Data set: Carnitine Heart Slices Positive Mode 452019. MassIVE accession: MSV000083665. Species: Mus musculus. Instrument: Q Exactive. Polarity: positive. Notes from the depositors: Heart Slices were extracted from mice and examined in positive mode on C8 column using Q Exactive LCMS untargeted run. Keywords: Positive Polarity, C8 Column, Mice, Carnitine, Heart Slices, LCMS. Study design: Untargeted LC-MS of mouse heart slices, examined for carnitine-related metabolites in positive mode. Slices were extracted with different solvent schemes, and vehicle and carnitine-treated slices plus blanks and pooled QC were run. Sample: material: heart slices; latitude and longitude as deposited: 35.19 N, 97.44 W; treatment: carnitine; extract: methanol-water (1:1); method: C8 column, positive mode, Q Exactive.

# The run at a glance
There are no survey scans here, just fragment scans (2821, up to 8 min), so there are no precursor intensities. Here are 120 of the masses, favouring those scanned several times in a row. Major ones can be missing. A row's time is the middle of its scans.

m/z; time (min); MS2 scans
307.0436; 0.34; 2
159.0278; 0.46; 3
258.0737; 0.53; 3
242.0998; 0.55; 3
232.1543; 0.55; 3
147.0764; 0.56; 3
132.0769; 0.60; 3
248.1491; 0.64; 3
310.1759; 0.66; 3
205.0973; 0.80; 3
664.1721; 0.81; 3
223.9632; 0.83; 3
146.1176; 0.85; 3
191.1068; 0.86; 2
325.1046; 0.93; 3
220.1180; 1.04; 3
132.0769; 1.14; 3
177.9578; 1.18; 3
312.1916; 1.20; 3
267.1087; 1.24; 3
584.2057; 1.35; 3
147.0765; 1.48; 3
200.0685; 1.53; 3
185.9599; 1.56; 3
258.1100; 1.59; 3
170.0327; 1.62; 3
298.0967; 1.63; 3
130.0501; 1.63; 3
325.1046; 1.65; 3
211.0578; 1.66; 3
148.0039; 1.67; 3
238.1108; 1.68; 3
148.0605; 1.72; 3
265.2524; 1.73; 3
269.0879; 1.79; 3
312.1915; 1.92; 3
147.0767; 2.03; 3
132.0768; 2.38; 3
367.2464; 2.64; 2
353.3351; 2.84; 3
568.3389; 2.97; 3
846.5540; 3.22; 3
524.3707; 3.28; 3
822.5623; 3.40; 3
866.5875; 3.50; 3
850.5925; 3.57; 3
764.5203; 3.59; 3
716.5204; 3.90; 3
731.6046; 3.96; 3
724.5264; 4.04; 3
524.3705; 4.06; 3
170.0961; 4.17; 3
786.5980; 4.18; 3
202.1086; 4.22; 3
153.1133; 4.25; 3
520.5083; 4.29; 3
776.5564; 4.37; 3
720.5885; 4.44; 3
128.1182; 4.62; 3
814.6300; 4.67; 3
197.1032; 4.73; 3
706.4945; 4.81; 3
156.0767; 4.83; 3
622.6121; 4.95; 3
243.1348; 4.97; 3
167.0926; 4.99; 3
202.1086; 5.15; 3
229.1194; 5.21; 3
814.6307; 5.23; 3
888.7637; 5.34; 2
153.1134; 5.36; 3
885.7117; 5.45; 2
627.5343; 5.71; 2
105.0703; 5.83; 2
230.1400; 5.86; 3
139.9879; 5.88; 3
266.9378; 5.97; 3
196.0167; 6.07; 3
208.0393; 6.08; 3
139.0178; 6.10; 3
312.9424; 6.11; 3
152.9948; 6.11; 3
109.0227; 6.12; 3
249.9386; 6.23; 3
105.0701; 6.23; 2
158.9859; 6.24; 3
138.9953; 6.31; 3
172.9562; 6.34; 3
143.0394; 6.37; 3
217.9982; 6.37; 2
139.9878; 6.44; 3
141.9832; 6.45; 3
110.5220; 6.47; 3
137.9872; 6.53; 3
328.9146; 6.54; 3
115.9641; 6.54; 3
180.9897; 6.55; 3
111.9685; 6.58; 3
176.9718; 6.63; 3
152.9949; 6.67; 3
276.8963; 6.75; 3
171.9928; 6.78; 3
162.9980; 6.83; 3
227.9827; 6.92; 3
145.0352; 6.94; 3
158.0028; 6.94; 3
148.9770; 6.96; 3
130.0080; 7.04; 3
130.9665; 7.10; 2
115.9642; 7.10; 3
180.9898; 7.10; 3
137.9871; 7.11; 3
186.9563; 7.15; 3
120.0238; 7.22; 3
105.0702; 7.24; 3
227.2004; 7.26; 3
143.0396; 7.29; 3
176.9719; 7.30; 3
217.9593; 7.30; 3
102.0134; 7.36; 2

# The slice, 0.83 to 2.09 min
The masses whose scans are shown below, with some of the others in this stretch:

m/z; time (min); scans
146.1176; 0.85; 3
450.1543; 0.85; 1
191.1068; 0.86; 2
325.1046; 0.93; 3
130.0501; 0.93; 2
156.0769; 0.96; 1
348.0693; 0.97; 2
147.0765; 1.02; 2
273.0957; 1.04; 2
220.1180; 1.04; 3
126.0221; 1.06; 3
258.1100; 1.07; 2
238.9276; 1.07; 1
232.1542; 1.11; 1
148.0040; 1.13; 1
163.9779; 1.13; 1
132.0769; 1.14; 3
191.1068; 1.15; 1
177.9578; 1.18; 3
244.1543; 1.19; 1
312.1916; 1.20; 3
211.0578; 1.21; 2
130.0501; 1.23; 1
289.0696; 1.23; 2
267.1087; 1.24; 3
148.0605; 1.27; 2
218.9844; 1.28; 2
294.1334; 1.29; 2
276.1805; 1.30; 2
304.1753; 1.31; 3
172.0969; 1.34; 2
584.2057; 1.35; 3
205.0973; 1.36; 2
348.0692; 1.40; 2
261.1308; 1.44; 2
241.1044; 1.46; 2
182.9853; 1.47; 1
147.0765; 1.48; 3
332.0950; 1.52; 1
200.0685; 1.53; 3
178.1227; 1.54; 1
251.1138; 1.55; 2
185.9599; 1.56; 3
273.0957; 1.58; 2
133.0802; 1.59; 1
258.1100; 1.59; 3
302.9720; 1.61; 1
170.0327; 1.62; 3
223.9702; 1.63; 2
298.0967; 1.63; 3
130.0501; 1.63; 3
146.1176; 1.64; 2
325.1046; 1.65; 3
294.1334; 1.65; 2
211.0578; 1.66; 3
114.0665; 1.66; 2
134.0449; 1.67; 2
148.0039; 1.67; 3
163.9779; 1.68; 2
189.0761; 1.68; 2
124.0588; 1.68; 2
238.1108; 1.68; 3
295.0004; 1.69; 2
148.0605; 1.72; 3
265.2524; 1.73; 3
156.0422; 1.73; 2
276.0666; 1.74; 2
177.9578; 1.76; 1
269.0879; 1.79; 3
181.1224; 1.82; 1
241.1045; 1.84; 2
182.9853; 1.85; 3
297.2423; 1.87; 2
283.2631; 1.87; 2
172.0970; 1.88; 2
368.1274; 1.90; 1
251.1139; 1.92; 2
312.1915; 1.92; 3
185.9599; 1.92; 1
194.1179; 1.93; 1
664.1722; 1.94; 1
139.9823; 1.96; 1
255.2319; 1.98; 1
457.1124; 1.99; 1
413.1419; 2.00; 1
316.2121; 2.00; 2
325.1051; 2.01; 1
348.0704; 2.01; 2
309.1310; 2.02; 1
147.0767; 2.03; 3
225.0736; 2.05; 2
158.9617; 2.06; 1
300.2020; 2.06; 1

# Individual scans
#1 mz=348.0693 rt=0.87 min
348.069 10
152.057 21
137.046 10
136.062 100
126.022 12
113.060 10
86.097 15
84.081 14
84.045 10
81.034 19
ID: [M+H]+ of C10H14N5O7P; best candidate, uncertain: adenosine 5'-monophosphate, Nc1ncnc2c1ncn2C1OC(COP(=O)(O)O)C(O)C1O. (p = 0.61). Class: Purine nucleotides.
Peaks:
  m/z 81.034 C5H5O+
  m/z 84.045 C4H6NO+
  m/z 84.081 C5H10N+
  m/z 86.097 C5H12N+
  m/z 113.060 C6H9O2+
  m/z 348.069 precursor
Ranked candidates for C10H14N5O7P [M+H]+:
  0.61 adenosine 5'-monophosphate, Nc1ncnc2c1ncn2C1OC(COP(=O)(O)O)C(O)C1O
  0.06 2'-Adenylic acid, Nc1ncnc2c1ncn2C1OC(CO)C(O)C1OP(=O)(O)O
  0.05 3'-AMP, Nc1ncnc2c1ncn2C1OC(CO)C(OP(=O)(O)O)C1O
  0.28 other

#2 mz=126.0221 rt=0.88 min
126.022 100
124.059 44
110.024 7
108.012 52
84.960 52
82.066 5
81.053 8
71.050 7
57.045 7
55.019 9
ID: The ion is C2H8NO3S+. May be an in-source fragment.

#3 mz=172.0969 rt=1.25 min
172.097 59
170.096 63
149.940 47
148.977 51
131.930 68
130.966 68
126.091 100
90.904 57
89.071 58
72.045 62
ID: Best ion formula, uncertain: C8H14NO3+.

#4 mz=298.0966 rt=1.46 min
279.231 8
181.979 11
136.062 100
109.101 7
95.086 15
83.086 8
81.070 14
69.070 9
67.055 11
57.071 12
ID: Likely 5'-methylthioadenosine, CSCC1OC(n2cnc3c(N)ncnc32)C(O)C1O (C11H15N5O3S, [M+H]+). (p = 0.79). Class: 5'-deoxyribonucleosides.
Peaks:
  m/z 57.071 C4H9+
  m/z 67.055 C5H7+
  m/z 69.070 C5H9+
  m/z 81.070 C6H9+
  m/z 83.086 C6H11+
  m/z 95.086 C7H11+
  m/z 109.101 C8H13+
  m/z 136.062 C5H6N5+ protonated adenine
Ranked candidates for C11H15N5O3S [M+H]+:
  0.79 5'-methylthioadenosine, CSCC1OC(n2cnc3c(N)ncnc32)C(O)C1O
  0.21 other

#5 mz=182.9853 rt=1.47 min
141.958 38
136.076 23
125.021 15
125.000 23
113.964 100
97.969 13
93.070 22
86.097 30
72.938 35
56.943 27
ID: Probably not a sample metabolite as such: iron adduct ion, FeC5H7N2O2+. (p = 0.93)

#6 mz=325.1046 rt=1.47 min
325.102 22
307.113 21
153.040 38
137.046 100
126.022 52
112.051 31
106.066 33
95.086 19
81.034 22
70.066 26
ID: Small ions: 112.051 C4H6N3O+, 106.066 C7H8N+, 95.086 C7H11+, 81.034 C5H5O+, 70.066 C4H8N+. Commonly read as 70.066 (proline immonium), though other structures fit.

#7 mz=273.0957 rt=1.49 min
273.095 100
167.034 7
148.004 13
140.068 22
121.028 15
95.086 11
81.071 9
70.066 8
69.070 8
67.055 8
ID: Small ions: 95.086 C7H11+, 81.071 C6H9+, 70.066 C4H8N+, 69.070 C5H9+, 67.055 C5H7+. Commonly read as 70.066 (proline immonium), though other structures fit.

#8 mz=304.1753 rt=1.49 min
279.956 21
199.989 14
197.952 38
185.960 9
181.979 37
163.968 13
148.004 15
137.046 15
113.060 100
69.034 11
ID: Likely C=C(C)C(=O)OCCOCCOCCOC(=O)C(=C)C (C14H22O6, [M+NH4]+).

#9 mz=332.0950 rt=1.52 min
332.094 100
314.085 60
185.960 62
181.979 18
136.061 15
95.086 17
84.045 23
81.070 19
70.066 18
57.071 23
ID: Best ion formula, uncertain: C11H19NNaO9+. This scan alone may not settle the call. (p = 0.90).
Peaks:
  m/z 57.071 C4H9+
  m/z 70.066 C4H8N+
  m/z 81.070 C6H9+
  m/z 84.045 C4H6NO+
  m/z 95.086 C7H11+
  m/z 136.061 C4H10NO4+
  m/z 314.085 C11H17NNaO8+
  m/z 332.094 precursor

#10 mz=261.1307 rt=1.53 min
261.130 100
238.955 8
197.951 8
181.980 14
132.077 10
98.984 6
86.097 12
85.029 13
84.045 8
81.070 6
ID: Small ions: 86.097 C5H12N+, 84.045 C4H6NO+, 81.070 C6H9+. Commonly read as 86.097 (leucine or isoleucine immonium), 84.045 (glutamate or glutamine fragment), though other structures fit.

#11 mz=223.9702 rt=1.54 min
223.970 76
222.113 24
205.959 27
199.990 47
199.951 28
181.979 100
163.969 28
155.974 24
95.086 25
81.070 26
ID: Precursor loses H2O to 205.959.

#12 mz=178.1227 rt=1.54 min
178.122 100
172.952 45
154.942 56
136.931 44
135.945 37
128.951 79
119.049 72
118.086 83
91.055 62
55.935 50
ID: Best ion formula, uncertain: C11H16NO+. This scan alone may not settle the call. Some main peaks are unassigned, so the spectrum may be mixed.

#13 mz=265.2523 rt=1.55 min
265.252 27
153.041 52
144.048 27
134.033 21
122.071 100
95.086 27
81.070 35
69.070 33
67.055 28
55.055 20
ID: The ion is C18H33O+. (p = 0.99).
Peaks:
  m/z 55.055 C4H7+
  m/z 67.055 C5H7+
  m/z 69.070 C5H9+
  m/z 81.070 C6H9+
  m/z 95.086 C7H11+
  m/z 265.252 precursor

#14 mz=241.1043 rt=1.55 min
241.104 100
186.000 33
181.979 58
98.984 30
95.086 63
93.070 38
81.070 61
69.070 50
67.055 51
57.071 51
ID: Small ions: 95.086 C7H11+, 81.070 C6H9+, 69.070 C5H9+, 67.055 C5H7+, 57.071 C4H9+.

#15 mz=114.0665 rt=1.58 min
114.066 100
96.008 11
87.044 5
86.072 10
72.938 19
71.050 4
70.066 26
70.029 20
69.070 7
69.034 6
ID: Best ion formula, uncertain: C4H8N3O+.

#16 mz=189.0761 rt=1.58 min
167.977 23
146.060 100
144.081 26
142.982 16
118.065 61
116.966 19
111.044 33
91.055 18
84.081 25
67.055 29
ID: Small ions: 118.065 C8H8N+, 84.081 C5H10N+, 67.055 C5H7+. Commonly read as 84.081 (lysine or pipecolate immonium), though other structures fit.

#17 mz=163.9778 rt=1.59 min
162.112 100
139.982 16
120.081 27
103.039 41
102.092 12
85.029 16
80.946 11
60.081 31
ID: The ion is C2H7KNO3S+. This ion alone may not settle the call. Some main peaks are unassigned, so the spectrum may be mixed.

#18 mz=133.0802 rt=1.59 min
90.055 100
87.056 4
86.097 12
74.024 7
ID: Likely Creatine, CN(CC(=O)O)C(=N)N (C4H9N3O2, [M+H]+). What was isolated is the M+1 isotope of that ion. (p = 0.81)

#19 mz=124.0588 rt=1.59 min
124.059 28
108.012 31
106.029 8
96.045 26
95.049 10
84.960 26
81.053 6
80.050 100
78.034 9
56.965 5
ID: Best ion formula, uncertain: C6H7N2O+. What was isolated is the M+1 isotope of that ion. (p = 0.50)

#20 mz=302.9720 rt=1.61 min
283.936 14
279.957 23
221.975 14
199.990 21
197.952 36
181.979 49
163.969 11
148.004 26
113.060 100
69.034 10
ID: Small ions: 69.034 C4H5O+.

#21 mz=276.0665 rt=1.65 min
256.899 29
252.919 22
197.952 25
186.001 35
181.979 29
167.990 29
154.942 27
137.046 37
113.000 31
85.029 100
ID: Small ions: 85.029 C4H5O2+.

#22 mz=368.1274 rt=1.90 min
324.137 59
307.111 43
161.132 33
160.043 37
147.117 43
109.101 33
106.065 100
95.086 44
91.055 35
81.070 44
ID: Likely CC1(C)SC(C(NC(=O)C(N)c2ccccc2)C(=O)O)NC1C(=O)O or a close isomer (C16H21N3O5S, [M+H]+). (p = 0.70).
Peaks:
  m/z 81.070 C6H9+
  m/z 91.055 C7H7+
  m/z 95.086 C7H11+
  m/z 106.065 C7H8N+
  m/z 109.101 C8H13+
  m/z 147.117 C11H15+
  m/z 160.043 C6H10NO2S+
  m/z 161.132 C12H17+
  m/z 307.111 C15H19N2O3S+
  m/z 324.137 C15H22N3O3S+

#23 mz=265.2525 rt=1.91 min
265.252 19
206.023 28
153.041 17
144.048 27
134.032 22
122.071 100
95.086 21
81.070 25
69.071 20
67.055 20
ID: The ion is C18H33O+.

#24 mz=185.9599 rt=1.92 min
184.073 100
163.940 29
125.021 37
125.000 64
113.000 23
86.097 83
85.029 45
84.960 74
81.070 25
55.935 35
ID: No confident match or formula.

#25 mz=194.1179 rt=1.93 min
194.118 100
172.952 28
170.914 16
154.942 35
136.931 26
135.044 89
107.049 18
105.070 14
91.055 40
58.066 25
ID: Likely formula C11H15NO2 ([M+H]+, ion C11H16NO2+). (p = 0.75).
Peaks:
  m/z 58.066 C3H8N+
  m/z 91.055 C7H7+
  m/z 105.070 C8H9+
  m/z 107.049 C7H7O+
  m/z 135.044 C8H7O2+
  m/z 194.118 precursor

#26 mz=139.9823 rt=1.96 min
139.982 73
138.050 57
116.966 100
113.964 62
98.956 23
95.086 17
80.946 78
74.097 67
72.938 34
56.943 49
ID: Reads as inorganic or metal-containing ion. (p = 0.80)

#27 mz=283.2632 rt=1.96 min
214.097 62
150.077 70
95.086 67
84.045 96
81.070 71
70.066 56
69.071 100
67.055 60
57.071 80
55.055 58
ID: Small ions: 95.086 C7H11+, 81.070 C6H9+, 70.066 C4H8N+, 69.071 C5H9+, 67.055 C5H7+, 57.071 C4H9+, 55.055 C4H7+. Commonly read as 70.066 (proline immonium), though other structures fit.

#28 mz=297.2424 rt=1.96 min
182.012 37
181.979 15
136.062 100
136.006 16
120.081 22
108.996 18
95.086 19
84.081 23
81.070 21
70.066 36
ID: Small ions: 95.086 C7H11+, 84.081 C5H10N+, 81.070 C6H9+, 70.066 C4H8N+. Commonly read as 84.081 (lysine or pipecolate immonium), 70.066 (proline immonium), though other structures fit.

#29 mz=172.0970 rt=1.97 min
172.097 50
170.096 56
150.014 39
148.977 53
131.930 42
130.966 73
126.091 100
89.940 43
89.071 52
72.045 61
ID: Best ion formula, uncertain: C8H14NO3+. Some main peaks are unassigned, so the spectrum may be mixed.

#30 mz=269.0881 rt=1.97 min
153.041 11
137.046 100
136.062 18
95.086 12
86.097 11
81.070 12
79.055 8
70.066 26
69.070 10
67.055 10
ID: [M+H]+ of C10H12N4O5; a weak lead is Inosine, O=c1nc[nH]c2c1ncn2C1OC(CO)C(O)C1O or something close to it. (p = 0.59).
Peaks:
  m/z 67.055 C5H7+
  m/z 69.070 C5H9+
  m/z 70.066 C4H8N+
  m/z 79.055 C6H7+
  m/z 81.070 C6H9+
  m/z 95.086 C7H11+
  m/z 137.046 C5H5N4O+
  m/z 153.041 C5H5N4O2+
Ranked candidates for C10H12N4O5 [M+H]+:
  0.34 Inosine, O=c1nc[nH]c2c1ncn2C1OC(CO)C(O)C1O
  0.12 Allopurinol riboside, OCC1OC(n2ncc3c(O)ncnc32)C(O)C1O
  0.54 other

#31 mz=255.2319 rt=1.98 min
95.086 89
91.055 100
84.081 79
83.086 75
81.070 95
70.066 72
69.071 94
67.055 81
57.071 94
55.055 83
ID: Small ions: 95.086 C7H11+, 83.086 C6H11+, 81.070 C6H9+, 69.071 C5H9+, 67.055 C5H7+, 57.071 C4H9+, 55.055 C4H7+.

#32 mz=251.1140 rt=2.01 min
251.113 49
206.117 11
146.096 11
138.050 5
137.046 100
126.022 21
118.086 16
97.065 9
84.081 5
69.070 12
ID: Tentative formulas, best first: C11H15N4O3+ 0.82. If right, neutral C11H14N4O3, [M+H]+. If C11H15N4O3+: assigned product ions: 146.096 C10H12N+, 137.046 C5H5N4O+, 118.086 C5H12NO2+, 97.065 C6H9O+, 84.081 C5H10N+, 69.070 C5H9+.

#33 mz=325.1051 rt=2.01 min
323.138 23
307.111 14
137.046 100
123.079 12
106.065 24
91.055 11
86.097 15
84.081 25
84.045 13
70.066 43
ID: Small ions: 106.065 C7H8N+, 91.055 C7H7+, 86.097 C5H12N+, 84.081 C5H10N+, 84.045 C4H6NO+, 70.066 C4H8N+. Commonly read as 84.081 (lysine or pipecolate immonium), 70.066 (proline immonium), though other structures fit.

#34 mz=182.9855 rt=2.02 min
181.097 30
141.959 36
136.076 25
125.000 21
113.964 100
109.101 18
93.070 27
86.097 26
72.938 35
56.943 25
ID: Reads as inorganic or metal-containing ion. (p = 0.80)

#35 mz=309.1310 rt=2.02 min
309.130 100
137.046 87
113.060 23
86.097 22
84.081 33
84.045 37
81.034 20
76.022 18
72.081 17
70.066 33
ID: Small ions: 86.097 C5H12N+, 84.081 C5H10N+, 84.045 C4H6NO+, 81.034 C5H5O+, 72.081 C4H10N+, 70.066 C4H8N+. Commonly read as 84.081 (lysine or pipecolate immonium), 84.045 (glutamate or glutamine fragment), 70.066 (proline immonium), though other structures fit.

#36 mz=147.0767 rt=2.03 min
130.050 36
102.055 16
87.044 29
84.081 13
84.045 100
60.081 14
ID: Likely Glutamine, NC(=O)CCC(N)C(=O)O (C5H10N2O3, [M+H]+). (p = 0.87).
Peaks:
  m/z 60.081 C3H10N+
  m/z 84.045 C4H6NO+
  m/z 87.044 C4H7O2+
  m/z 102.055 C4H8NO2+
  m/z 130.050 C5H8NO3+
Ranked candidates for C5H10N2O3 [M+H]+:
  0.87 Glutamine, NC(=O)CCC(N)C(=O)O
  0.13 other

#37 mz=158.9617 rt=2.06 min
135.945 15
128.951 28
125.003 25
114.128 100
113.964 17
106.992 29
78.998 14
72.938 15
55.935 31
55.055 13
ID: Reads as salt cluster ion. (p = 0.80)

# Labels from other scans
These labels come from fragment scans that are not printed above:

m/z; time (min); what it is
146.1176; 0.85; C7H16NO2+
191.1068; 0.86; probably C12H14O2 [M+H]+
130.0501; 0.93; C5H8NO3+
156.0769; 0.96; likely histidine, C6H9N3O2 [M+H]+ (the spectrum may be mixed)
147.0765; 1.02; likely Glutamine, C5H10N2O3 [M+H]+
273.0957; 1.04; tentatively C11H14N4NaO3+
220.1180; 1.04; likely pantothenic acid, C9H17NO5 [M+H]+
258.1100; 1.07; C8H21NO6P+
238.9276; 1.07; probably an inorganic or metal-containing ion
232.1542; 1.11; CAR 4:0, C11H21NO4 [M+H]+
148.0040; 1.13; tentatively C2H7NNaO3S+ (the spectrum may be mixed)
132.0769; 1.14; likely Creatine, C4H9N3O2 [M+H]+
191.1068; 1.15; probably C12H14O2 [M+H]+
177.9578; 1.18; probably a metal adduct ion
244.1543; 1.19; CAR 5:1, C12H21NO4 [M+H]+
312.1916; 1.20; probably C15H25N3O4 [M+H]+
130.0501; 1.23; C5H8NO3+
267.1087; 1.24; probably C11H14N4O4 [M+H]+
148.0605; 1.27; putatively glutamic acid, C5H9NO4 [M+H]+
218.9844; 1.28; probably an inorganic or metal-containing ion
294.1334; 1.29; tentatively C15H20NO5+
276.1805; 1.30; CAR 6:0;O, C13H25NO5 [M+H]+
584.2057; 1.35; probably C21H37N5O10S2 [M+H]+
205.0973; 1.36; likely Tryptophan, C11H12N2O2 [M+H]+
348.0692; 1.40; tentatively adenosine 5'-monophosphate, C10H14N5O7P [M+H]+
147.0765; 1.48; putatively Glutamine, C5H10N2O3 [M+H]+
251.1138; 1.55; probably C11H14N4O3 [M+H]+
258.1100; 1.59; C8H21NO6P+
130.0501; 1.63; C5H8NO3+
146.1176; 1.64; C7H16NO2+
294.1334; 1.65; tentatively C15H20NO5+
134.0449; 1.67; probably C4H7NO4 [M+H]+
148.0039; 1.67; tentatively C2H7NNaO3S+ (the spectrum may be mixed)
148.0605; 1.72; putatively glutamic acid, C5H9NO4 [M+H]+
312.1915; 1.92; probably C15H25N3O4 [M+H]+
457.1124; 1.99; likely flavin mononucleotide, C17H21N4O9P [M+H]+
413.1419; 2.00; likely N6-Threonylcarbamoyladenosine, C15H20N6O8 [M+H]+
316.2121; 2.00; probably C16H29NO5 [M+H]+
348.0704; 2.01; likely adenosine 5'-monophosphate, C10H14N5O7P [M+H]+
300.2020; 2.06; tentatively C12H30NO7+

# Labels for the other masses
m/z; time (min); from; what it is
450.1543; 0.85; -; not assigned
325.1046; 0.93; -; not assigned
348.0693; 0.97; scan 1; tentatively adenosine 5'-monophosphate, C10H14N5O7P [M+H]+
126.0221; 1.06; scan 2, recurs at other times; probably C2H8NO3S+ (perhaps background, or a peak's tail)
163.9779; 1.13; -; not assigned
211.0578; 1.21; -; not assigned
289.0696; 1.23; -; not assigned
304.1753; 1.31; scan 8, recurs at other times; likely C=C(C)C(=O)OCCOCCOCCOC(=O)C(=C)C, C14H22O6 [M+NH4]+, usually a lab contaminant (perhaps background, or a peak's tail)
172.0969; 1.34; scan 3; tentatively C8H14NO3+
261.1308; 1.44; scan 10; not assigned
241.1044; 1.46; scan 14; not assigned
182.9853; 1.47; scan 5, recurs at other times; probably an iron adduct ion (perhaps background, or a peak's tail)
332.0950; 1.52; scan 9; tentatively C11H19NNaO9+
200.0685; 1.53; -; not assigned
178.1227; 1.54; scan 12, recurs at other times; tentatively C11H16NO+ (the spectrum may be mixed) (perhaps background, or a peak's tail)
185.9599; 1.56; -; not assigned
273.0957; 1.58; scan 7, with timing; probably [M+Na]+ of the molecule that gives 251.1138 (C11H14N4O3)
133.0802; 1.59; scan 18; perhaps an isotope peak of C4H10N3O2+
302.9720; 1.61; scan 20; not assigned
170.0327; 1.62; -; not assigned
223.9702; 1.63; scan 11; not assigned
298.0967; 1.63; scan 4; likely 5'-methylthioadenosine, C11H15N5O3S [M+H]+
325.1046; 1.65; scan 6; not assigned
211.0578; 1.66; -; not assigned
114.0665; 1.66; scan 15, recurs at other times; tentatively C4H8N3O+ (perhaps background, or a peak's tail)
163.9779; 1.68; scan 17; probably C2H7KNO3S+ (the spectrum may be mixed)
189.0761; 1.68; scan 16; not assigned
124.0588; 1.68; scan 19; perhaps an isotope peak of C6H7N2O+
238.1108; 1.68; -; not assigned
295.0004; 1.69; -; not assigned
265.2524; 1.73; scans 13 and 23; C18H33O+
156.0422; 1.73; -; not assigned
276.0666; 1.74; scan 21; not assigned
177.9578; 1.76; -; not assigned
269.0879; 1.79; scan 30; tentatively Inosine or an isomer, C10H12N4O5 [M+H]+
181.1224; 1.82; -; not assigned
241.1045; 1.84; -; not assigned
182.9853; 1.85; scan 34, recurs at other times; probably an inorganic or metal-containing ion (perhaps background, or a peak's tail)
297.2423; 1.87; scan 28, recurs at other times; not assigned (perhaps background, or a peak's tail)
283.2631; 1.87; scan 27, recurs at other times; not assigned (perhaps background, or a peak's tail)
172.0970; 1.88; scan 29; tentatively C8H14NO3+ (the spectrum may be mixed)
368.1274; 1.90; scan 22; likely CC1(C)SC(C(NC(=O)C(N)c2ccccc2)C(=O)O)NC1C(=O)O or an isomer, C16H21N3O5S [M+H]+
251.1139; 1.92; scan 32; not assigned
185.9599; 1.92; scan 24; not assigned
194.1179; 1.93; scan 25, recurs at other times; probably C11H15NO2 [M+H]+ (perhaps background, or a peak's tail)
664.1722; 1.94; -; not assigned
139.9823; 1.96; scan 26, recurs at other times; probably an inorganic or metal-containing ion (perhaps background, or a peak's tail)
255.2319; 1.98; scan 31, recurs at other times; not assigned (perhaps background, or a peak's tail)
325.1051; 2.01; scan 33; not assigned
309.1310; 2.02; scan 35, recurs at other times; not assigned (perhaps background, or a peak's tail)
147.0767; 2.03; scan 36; likely Glutamine, C5H10N2O3 [M+H]+
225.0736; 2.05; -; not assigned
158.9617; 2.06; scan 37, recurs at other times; probably a salt cluster ion (perhaps background, or a peak's tail)

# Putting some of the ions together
- At 1.55 min, 2 masses probably come from one molecule, C11H14N4O3: 251.1138 [M+H]+ and 273.0957 [M+Na]+.